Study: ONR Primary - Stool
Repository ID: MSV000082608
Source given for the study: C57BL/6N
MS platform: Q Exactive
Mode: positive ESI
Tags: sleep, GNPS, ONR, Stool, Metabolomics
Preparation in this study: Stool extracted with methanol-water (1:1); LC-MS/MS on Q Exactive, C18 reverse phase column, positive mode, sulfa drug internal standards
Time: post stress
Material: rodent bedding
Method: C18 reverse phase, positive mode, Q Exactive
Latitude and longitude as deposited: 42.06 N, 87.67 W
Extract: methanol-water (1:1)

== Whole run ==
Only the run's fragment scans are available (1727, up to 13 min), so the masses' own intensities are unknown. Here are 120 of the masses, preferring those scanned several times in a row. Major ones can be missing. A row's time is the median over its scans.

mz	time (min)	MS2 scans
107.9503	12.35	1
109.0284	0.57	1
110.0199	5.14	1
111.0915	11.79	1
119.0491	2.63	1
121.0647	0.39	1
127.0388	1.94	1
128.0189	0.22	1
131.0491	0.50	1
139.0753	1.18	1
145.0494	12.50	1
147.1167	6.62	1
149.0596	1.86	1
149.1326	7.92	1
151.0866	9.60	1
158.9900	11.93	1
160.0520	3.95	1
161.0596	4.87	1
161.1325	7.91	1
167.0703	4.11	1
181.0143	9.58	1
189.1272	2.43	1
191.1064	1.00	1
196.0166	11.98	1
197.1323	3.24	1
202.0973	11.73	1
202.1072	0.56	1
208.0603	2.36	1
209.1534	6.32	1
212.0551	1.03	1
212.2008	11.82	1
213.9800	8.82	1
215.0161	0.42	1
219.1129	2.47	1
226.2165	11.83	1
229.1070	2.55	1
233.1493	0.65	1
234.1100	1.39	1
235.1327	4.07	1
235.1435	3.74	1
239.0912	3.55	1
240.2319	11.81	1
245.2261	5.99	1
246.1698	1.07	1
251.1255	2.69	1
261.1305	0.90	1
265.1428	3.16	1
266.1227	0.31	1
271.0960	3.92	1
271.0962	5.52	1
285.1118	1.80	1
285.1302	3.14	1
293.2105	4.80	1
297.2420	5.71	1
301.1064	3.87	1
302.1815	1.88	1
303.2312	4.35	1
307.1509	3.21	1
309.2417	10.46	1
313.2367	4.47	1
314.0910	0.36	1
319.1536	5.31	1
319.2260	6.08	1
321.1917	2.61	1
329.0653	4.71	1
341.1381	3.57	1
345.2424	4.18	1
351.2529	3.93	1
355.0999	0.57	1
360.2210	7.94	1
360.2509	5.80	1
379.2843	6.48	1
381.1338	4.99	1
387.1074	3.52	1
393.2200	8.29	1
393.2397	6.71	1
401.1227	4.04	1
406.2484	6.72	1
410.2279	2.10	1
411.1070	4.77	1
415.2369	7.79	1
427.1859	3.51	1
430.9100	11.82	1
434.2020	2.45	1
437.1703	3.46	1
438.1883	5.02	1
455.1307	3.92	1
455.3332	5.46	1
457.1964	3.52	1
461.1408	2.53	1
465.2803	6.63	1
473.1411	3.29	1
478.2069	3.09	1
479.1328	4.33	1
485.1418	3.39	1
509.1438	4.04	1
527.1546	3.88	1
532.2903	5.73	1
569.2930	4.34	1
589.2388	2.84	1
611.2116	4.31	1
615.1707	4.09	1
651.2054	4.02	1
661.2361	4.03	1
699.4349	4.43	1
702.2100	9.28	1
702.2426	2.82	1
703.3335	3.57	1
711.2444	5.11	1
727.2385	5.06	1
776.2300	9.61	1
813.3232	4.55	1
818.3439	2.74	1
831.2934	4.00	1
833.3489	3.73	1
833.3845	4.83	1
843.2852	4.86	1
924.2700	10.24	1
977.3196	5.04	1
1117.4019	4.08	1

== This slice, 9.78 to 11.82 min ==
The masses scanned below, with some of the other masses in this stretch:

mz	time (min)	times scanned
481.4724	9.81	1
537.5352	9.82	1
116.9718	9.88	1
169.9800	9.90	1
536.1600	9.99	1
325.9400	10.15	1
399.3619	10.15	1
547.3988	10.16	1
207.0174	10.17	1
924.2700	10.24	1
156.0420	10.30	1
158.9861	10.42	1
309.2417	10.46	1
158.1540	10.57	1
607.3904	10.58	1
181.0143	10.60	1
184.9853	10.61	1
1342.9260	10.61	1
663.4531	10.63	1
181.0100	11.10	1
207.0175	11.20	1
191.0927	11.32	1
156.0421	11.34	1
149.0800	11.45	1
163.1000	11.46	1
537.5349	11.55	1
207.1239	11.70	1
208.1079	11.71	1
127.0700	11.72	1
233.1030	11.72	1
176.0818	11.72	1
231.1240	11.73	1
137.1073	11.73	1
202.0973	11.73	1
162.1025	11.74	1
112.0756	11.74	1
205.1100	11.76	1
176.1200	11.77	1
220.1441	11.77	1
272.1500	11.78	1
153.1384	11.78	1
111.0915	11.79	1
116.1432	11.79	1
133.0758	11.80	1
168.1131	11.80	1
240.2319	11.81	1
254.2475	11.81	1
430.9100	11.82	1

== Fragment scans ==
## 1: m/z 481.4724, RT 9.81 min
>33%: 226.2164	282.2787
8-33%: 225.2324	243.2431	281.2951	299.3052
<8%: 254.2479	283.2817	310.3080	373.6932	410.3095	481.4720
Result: Likely formula C30H60N2O2 ([M+H]+, ion C30H61N2O2+). Estimated probability 0.97.
Chance of each structure for C30H60N2O2 [M+H]+:
- CCCCCCCCCCCCCCCC(=O)NCCNC(=O)CCCCCCCCCCC (in silico) 0.18
- not listed 0.82
Peak assignments:
- 225.2324: C14H29N2+
- 226.2164: C14H28NO+
- 243.2431: C14H31N2O+
- 254.2479: C16H32NO+
- 281.2951: C18H37N2+
- 282.2787: C18H36NO+
- 299.3052: C18H39N2O+
- 481.4720: C30H61N2O2+ (precursor)

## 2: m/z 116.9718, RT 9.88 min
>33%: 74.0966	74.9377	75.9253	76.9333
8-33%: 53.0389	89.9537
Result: Likely inorganic or metal-containing ion. Estimated probability 0.80.

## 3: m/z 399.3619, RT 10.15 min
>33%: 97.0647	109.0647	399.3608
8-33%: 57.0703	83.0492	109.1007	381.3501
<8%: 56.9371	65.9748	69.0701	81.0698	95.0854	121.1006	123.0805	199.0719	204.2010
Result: [M+H]+ of C28H46O; a weak lead is CCC(C)CCCC(C)C1CCC2C3CCC4=CC(=O)CCC4(C)C3CCC12C or something close to it. Estimated probability 0.50. Likely class: Steroids and steroid derivatives.
Peak assignments:
- 57.0703: C4H9+
- 69.0701: C5H9+
- 81.0698: C6H9+
- 83.0492: C5H7O+
- 95.0854: C7H11+
- 97.0647: C6H9O+
- 109.0647: C7H9O+
- 109.1007: C8H13+
- 121.1006: C9H13+
- 123.0805: C8H11O+
- 381.3501: C28H45+ loss of H2O
- 399.3608: C28H47O+ (precursor)

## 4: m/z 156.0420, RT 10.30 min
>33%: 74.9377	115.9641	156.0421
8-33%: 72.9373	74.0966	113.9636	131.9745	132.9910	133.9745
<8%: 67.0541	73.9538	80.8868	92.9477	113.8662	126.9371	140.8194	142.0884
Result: Likely inorganic or metal-containing ion. Estimated probability 0.80.

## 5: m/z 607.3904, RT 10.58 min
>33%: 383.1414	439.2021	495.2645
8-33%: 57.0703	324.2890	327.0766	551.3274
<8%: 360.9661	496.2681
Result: Likely formula C38H55O4P ([M+H]+, ion C38H56O4P+). Estimated probability 0.97. Likely class: Organic phosphoric acids and derivatives.
Chance of each structure for C38H55O4P [M+H]+:
- CC(C)(C)c1ccc(OP(=O)(Oc2ccc(C(C)(C)C)cc2C(C)(C)C)Oc2ccc(C(C)(C)C)cc2C(C)(C)C)cc1 (in silico) 0.15
- (2-tert-butylphenyl) bis(2,4-ditert-butylphenyl) phosphate, CC(C)(C)c1ccc(OP(=O)(Oc2ccccc2C(C)(C)C)Oc2ccc(C(C)(C)C)cc2C(C)(C)C)c(C(C)(C)C)c1 0.14
- not listed 0.71
Peak assignments:
- 57.0703: C4H9+
- 383.1414: C22H24O4P+
- 439.2021: C26H32O4P+
- 495.2645: C30H40O4P+
- 551.3274: C34H48O4P+ loss of C4H8

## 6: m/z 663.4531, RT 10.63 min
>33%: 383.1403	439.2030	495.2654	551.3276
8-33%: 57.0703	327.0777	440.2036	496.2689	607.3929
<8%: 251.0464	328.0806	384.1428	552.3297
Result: Composition C42H64O4P+; not identified further. Estimated probability 0.95. Likely class: Organic phosphoric acids and derivatives.
Peak assignments:
- 57.0703: C4H9+
- 327.0777: C18H16O4P+
- 383.1403: C22H24O4P+
- 439.2030: C26H32O4P+
- 495.2654: C30H40O4P+
- 551.3276: C34H48O4P+
- 607.3929: C38H56O4P+ loss of C4H8

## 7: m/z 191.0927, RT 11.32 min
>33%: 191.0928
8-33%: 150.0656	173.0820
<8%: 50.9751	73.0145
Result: Composition C9H11N4O+; not identified further. Estimated probability 0.93.
Peak assignments:
- 150.0656: C7H8N3O+ loss of C2H3N
- 173.0820: C9H9N4+ loss of H2O
- 191.0928: C9H11N4O+ (precursor)

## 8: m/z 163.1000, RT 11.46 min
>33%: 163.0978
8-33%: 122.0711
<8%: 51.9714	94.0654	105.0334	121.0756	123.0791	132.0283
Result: Composition C8H11N4+; not identified further. Estimated probability 0.91.
Peak assignments:
- 94.0654: C6H8N+ loss of C2H3N3
- 121.0756: C7H9N2+ loss of CH2N2
- 122.0711: C6H8N3+ loss of C2H3N
- 123.0791: C6H9N3+•
- 163.0978: C8H11N4+ (precursor)

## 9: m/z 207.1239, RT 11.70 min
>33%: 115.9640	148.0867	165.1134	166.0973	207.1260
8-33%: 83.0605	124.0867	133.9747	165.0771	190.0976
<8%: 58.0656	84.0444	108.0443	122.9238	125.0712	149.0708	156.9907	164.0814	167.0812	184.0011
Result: Composition C10H15N4O+; not identified further. Estimated probability 0.95.
Peak assignments:
- 58.0656: C3H8N+
- 83.0605: C4H7N2+
- 84.0444: C4H6NO+
- 124.0867: C6H10N3+ loss of C4H5NO
- 125.0712: C6H9N2O+ loss of C4H6N2
- 148.0867: C8H10N3+ loss of C2H5NO
- 149.0708: C8H9N2O+ loss of C2H6N2
- 164.0814: C8H10N3O+ loss of C2H5N
- 165.0771: C7H9N4O+ loss of C3H6
- 165.1134: C8H13N4+ loss of C2H2O
- 166.0973: C8H12N3O+ loss of C2H3N
- 190.0976: C10H12N3O+ loss of NH3
- 207.1260: C10H15N4O+ (precursor)

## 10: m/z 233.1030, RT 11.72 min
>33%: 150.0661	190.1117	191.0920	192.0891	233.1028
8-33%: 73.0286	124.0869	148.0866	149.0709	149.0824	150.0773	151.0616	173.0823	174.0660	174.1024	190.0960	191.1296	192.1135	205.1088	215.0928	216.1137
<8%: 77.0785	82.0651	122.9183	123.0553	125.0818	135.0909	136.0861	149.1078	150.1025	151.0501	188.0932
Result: Tentative composition C11H13N4O2+. Estimated probability 0.63.
Peak assignments:
- 73.0286: C3H5O2+
- 82.0651: C5H8N+
- 123.0553: C6H7N2O+
- 124.0869: C6H10N3+
- 125.0818: C5H9N4+
- 135.0909: C8H11N2+ loss of C3H2N2O2
- 136.0861: C7H10N3+ loss of C4H3NO2
- 148.0866: C8H10N3+ loss of C3H3NO2
- 149.0709: C8H9N2O+ loss of C3H4N2O
- 149.0824: C7H9N4+ loss of C4H4O2
- 149.1078: C9H13N2+ loss of C2N2O2
- 150.0661: C7H8N3O+ loss of C4H5NO
- 150.1025: C8H12N3+ loss of C3HNO2
- 151.0501: C7H7N2O2+ loss of C4H6N2
- 151.0616: C6H7N4O+ loss of C5H6O
- 173.0823: C9H9N4+ loss of C2H4O2
- 174.0660: C9H8N3O+ loss of C2H5NO
- 174.1024: C10H12N3+ loss of CHNO2
- 191.0920: C9H11N4O+ loss of C2H2O
- 192.0891: C10H12N2O2+•
- 205.1088: C10H13N4O+ loss of CO
- 215.0928: C11H11N4O+ loss of H2O
- 233.1028: C11H13N4O2+ (precursor)

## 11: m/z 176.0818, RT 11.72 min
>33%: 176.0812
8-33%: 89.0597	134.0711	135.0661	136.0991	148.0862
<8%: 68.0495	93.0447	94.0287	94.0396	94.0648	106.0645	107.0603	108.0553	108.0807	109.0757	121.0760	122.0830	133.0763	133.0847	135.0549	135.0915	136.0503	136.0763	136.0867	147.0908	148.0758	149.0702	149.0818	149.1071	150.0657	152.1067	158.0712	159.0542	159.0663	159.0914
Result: Composition C9H10N3O+; not identified further. Estimated probability 0.99.
Peak assignments:
- 68.0495: C4H6N+
- 93.0447: C5H5N2+ loss of C4H5NO
- 94.0287: C5H4NO+ loss of C4H6N2
- 94.0396: C4H4N3+ loss of C5H6O
- 94.0648: C6H8N+ loss of C3H2N2O
- 106.0645: C7H8N+ loss of C2H2N2O
- 107.0603: C6H7N2+ loss of C3H3NO
- 108.0553: C5H6N3+ loss of C4H4O
- 108.0807: C7H10N+ loss of C2N2O
- 109.0757: C6H9N2+ loss of C3HNO
- 121.0760: C7H9N2+ loss of C2HNO
- 133.0763: C8H9N2+ loss of HNCO
- 134.0711: C7H8N3+ loss of C2H2O
- 135.0549: C7H7N2O+ loss of C2H3N
- 136.0503: C6H6N3O+ loss of C3H4
- 136.0763: C8H10NO+ loss of CN2
- 148.0862: C8H10N3+ loss of CO
- 149.0702: C8H9N2O+ loss of HCN
- 150.0657: C7H8N3O+ loss of C2H2
- 158.0712: C9H8N3+ loss of H2O
- 159.0542: C9H7N2O+ loss of NH3
- 176.0812: C9H10N3O+ (precursor)

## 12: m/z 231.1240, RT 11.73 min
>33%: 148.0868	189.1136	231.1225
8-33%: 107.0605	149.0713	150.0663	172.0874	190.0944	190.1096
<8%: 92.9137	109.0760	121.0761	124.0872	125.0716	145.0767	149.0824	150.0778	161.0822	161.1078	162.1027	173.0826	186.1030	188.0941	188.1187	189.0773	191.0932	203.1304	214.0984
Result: Composition C12H15N4O+; not identified further. Estimated probability 0.99.
Peak assignments:
- 107.0605: C6H7N2+
- 121.0761: C7H9N2+
- 124.0872: C6H10N3+
- 125.0716: C6H9N2O+
- 145.0767: C9H9N2+ loss of C3H6N2O
- 148.0868: C8H10N3+ loss of C4H5NO
- 149.0713: C8H9N2O+ loss of C4H6N2
- 149.0824: C7H9N4+ loss of C5H6O
- 150.0663: C7H8N3O+ loss of C5H7N
- 150.0778: C8H10N2O+•
- 161.0822: C8H9N4+ loss of C4H6O
- 161.1078: C10H13N2+ loss of C2H2N2O
- 162.1027: C9H12N3+ loss of C3H3NO
- 172.0874: C10H10N3+ loss of C2H5NO
- 173.0826: C9H9N4+ loss of C3H6O
- 186.1030: C11H12N3+ loss of CH3NO
- 188.1187: C11H14N3+ loss of HNCO
- 189.0773: C9H9N4O+ loss of C3H6
- 189.1136: C10H13N4+ loss of C2H2O
- 190.1096: C11H14N2O+•
- 191.0932: C9H11N4O+ loss of C3H4
- 231.1225: C12H15N4O+ (precursor)

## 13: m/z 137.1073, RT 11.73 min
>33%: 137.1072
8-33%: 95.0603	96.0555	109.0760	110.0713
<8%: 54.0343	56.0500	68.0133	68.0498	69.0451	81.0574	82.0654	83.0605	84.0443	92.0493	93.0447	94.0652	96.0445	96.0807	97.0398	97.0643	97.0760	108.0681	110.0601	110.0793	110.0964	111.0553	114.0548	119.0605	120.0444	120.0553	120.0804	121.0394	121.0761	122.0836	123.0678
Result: Composition C8H13N2+; not identified further. Estimated probability 0.98.
Chance of each structure for C8H12N2 [M+H]+:
- 2-ethyl-3,5-dimethylpyrazine, CCc1ncc(C)nc1C 0.14
- 2,3,5,6-Tetramethylpyrazine, Cc1nc(C)c(C)nc1C 0.06
- 3-Ethyl-2,5-dimethylpyrazine, CCc1nc(C)cnc1C 0.06
- 2-Isopropyl-5-methylpyrazine, Cc1cnc(C(C)C)cn1 0.04
- 5-Ethyl-2,3-dimethylpyrazine, CCc1cnc(C)c(C)n1 0.03
- not listed 0.67
Peak assignments:
- 54.0343: C3H4N+ loss of C5H9N
- 56.0500: C3H6N+ loss of C5H7N
- 68.0498: C4H6N+ loss of C4H7N
- 69.0451: C3H5N2+ loss of C5H8
- 82.0654: C5H8N+ loss of C3H5N
- 83.0605: C4H7N2+ loss of C4H6
- 92.0493: C6H6N+ loss of C2H7N
- 93.0447: C5H5N2+ loss of C3H8
- 94.0652: C6H8N+ loss of C2H5N
- 95.0603: C5H7N2+ loss of C3H6
- 96.0807: C6H10N+ loss of C2H3N
- 97.0760: C5H9N2+ loss of C3H4
- 109.0760: C6H9N2+ loss of C2H4
- 110.0964: C7H12N+ loss of HCN
- 120.0804: C8H10N+ loss of NH3
- 121.0761: C7H9N2+ loss of CH4
- 122.0836: C7H10N2+•
- 137.1072: C8H13N2+ (precursor)

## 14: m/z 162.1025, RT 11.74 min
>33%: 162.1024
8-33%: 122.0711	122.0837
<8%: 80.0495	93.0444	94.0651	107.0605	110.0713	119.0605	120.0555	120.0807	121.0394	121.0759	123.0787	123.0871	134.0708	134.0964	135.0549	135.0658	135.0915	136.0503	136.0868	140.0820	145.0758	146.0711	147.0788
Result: Composition C9H12N3+; not identified further. Possibly formed in the source. Estimated probability 1.00.
Peak assignments:
- 80.0495: C5H6N+ loss of C4H6N2
- 93.0444: C5H5N2+ loss of C4H7N
- 94.0651: C6H8N+ loss of C3H4N2
- 107.0605: C6H7N2+ loss of C3H5N
- 110.0713: C5H8N3+ loss of C4H4
- 119.0605: C7H7N2+ loss of C2H5N
- 120.0555: C6H6N3+ loss of C3H6
- 121.0759: C7H9N2+ loss of C2H3N
- 122.0711: C6H8N3+ loss of C3H4
- 122.0837: C7H10N2+•
- 123.0787: C6H9N3+•
- 134.0708: C7H8N3+ loss of C2H4
- 135.0915: C8H11N2+ loss of HCN
- 136.0868: C7H10N3+ loss of C2H2
- 145.0758: C9H9N2+ loss of NH3
- 146.0711: C8H8N3+ loss of CH4
- 162.1024: C9H12N3+ (precursor)

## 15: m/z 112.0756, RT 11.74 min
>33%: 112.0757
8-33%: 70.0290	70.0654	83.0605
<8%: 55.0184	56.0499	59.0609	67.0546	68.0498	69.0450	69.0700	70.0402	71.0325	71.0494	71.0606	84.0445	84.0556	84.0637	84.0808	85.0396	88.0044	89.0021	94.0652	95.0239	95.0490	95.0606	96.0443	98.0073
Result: Likely formula C6H9NO ([M+H]+, ion C6H10NO+). Estimated probability 0.96.
Chance of each structure for C6H9NO [M+H]+:
- N-Vinyl-2-pyrrolidone, C=CN1CCCC1=O 0.08
- 2-methyl-3,5-dihydro-2H-pyridin-4-one, CC1CC(=O)CC=N1 0.05
- Cc1nc(C)c(C)o1 0.04
- 4-[(E)-prop-1-enyl]azetidin-2-one, CC=CC1CC(=O)N1 0.03
- not listed 0.80
Peak assignments:
- 56.0499: C3H6N+ loss of C3H4O
- 67.0546: C5H7+ loss of CH3NO
- 68.0498: C4H6N+ loss of C2H4O
- 69.0700: C5H9+ loss of HNCO
- 70.0290: C3H4NO+ loss of C3H6
- 70.0654: C4H8N+ loss of C2H2O
- 71.0494: C4H7O+ loss of C2H3N
- 84.0445: C4H6NO+ loss of C2H4
- 84.0808: C5H10N+ loss of CO
- 94.0652: C6H8N+ loss of H2O
- 96.0443: C5H6NO+ loss of CH4
- 112.0757: C6H10NO+ (precursor)

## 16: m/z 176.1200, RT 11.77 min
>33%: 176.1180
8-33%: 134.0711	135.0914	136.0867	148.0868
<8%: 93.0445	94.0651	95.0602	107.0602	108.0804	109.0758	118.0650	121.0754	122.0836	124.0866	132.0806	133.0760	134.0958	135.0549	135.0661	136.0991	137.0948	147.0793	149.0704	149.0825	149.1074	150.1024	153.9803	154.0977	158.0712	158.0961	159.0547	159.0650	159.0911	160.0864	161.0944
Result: Composition C10H14N3+; not identified further. Estimated probability 0.92.
Peak assignments:
- 93.0445: C5H5N2+ loss of C5H9N
- 94.0651: C6H8N+ loss of C4H6N2
- 95.0602: C5H7N2+ loss of C5H7N
- 107.0602: C6H7N2+ loss of C4H7N
- 108.0804: C7H10N+ loss of C3H4N2
- 109.0758: C6H9N2+ loss of C4H5N
- 118.0650: C8H8N+ loss of C2H6N2
- 121.0754: C7H9N2+ loss of C3H5N
- 122.0836: C7H10N2+•
- 124.0866: C6H10N3+ loss of C4H4
- 132.0806: C9H10N+ loss of CH4N2
- 133.0760: C8H9N2+ loss of C2H5N
- 134.0711: C7H8N3+ loss of C3H6
- 134.0958: C9H12N+ loss of CH2N2
- 135.0914: C8H11N2+ loss of C2H3N
- 136.0867: C7H10N3+ loss of C3H4
- 136.0991: C8H12N2+•
- 137.0948: C7H11N3+•
- 148.0868: C8H10N3+ loss of C2H4
- 149.1074: C9H13N2+ loss of HCN
- 150.1024: C8H12N3+ loss of C2H2
- 159.0911: C10H11N2+ loss of NH3
- 160.0864: C9H10N3+ loss of CH4
- 161.0944: C9H11N3+•
- 176.1180: C10H14N3+ (precursor)

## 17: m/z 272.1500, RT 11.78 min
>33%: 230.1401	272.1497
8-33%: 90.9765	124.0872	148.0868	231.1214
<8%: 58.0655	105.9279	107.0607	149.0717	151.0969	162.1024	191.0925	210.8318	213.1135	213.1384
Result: Composition C14H18N5O+; not identified further. This ion alone may not settle the call. Estimated probability 0.97.
Peak assignments:
- 58.0655: C3H8N+
- 107.0607: C6H7N2+
- 124.0872: C6H10N3+
- 148.0868: C8H10N3+
- 149.0717: C8H9N2O+
- 151.0969: C7H11N4+
- 162.1024: C9H12N3+
- 191.0925: C9H11N4O+ loss of C5H7N
- 213.1135: C12H13N4+ loss of C2H5NO
- 230.1401: C12H16N5+ loss of C2H2O
- 272.1497: C14H18N5O+ (precursor)

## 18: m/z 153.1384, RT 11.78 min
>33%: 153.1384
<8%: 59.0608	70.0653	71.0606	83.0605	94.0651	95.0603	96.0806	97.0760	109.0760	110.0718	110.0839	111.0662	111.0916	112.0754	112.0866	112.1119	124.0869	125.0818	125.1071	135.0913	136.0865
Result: Composition C9H17N2+; not identified further. Estimated probability 0.98.
Peak assignments:
- 59.0608: C2H7N2+ loss of C7H10
- 70.0653: C4H8N+ loss of C5H9N
- 71.0606: C3H7N2+ loss of C6H10
- 83.0605: C4H7N2+ loss of C5H10
- 94.0651: C6H8N+ loss of C3H9N
- 95.0603: C5H7N2+ loss of C4H10
- 96.0806: C6H10N+ loss of C3H7N
- 97.0760: C5H9N2+ loss of C4H8
- 109.0760: C6H9N2+ loss of C3H8
- 111.0916: C6H11N2+ loss of C3H6
- 112.1119: C7H14N+ loss of C2H3N
- 125.1071: C7H13N2+ loss of C2H4
- 153.1384: C9H17N2+ (precursor)

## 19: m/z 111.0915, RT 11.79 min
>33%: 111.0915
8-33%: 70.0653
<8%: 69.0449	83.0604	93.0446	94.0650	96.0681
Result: Composition C6H11N2+; not identified further. Estimated probability 1.00.
Peak assignments:
- 69.0449: C3H5N2+ loss of C3H6
- 70.0653: C4H8N+ loss of C2H3N
- 83.0604: C4H7N2+ loss of C2H4
- 111.0915: C6H11N2+ (precursor)

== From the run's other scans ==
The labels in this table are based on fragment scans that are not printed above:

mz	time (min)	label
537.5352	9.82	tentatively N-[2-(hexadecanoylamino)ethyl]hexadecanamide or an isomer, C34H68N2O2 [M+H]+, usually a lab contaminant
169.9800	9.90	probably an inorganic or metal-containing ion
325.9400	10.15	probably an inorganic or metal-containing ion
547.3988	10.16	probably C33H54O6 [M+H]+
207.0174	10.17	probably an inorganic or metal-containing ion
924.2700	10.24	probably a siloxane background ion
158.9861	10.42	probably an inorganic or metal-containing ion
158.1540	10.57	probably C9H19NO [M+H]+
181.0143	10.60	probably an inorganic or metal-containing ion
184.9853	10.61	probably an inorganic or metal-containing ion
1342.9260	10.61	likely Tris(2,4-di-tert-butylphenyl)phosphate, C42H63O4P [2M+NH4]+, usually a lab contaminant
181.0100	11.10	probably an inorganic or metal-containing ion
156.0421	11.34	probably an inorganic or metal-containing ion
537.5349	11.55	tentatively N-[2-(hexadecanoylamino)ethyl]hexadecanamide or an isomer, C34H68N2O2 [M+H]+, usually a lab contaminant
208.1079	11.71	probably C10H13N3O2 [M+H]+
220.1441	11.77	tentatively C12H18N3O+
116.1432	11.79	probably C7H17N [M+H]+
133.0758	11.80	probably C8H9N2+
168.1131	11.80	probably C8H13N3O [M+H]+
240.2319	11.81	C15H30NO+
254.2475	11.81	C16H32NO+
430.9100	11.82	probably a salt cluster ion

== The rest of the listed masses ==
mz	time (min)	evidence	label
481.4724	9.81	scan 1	probably C30H60N2O2 [M+H]+
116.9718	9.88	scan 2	probably an inorganic or metal-containing ion
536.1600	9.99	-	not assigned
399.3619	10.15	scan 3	tentatively CCC(C)CCCC(C)C1CCC2C3CCC4=CC(=O)CCC4(C)C3CCC12C or an isomer, C28H46O [M+H]+
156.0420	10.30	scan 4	probably an inorganic or metal-containing ion
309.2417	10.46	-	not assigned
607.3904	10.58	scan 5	probably C38H55O4P [M+H]+
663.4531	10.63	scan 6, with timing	probably [M+H]+ of the molecule that gives 1342.9260 (likely Tris(2,4-di-tert-butylphenyl)phosphate), usually a lab contaminant
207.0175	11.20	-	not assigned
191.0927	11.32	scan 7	C9H11N4O+
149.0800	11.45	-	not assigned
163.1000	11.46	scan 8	C8H11N4+
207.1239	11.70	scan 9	C10H15N4O+
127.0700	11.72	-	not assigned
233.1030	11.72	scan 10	tentatively C11H13N4O2+
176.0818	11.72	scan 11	C9H10N3O+
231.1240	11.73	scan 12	C12H15N4O+
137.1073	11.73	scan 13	C8H13N2+
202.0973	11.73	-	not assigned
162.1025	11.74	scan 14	C9H12N3+
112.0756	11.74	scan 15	probably C6H9NO [M+H]+
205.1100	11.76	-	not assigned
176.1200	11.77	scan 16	C10H14N3+
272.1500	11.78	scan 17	probably C14H18N5O+
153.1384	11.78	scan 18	C9H17N2+
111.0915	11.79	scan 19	C6H11N2+

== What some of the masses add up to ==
- At 10.61 min, 2 masses probably come from one molecule, likely Tris(2,4-di-tert-butylphenyl)phosphate (C42H63O4P), usually a lab contaminant: 1342.9260 [2M+NH4]+ and 663.4531 [M+H]+.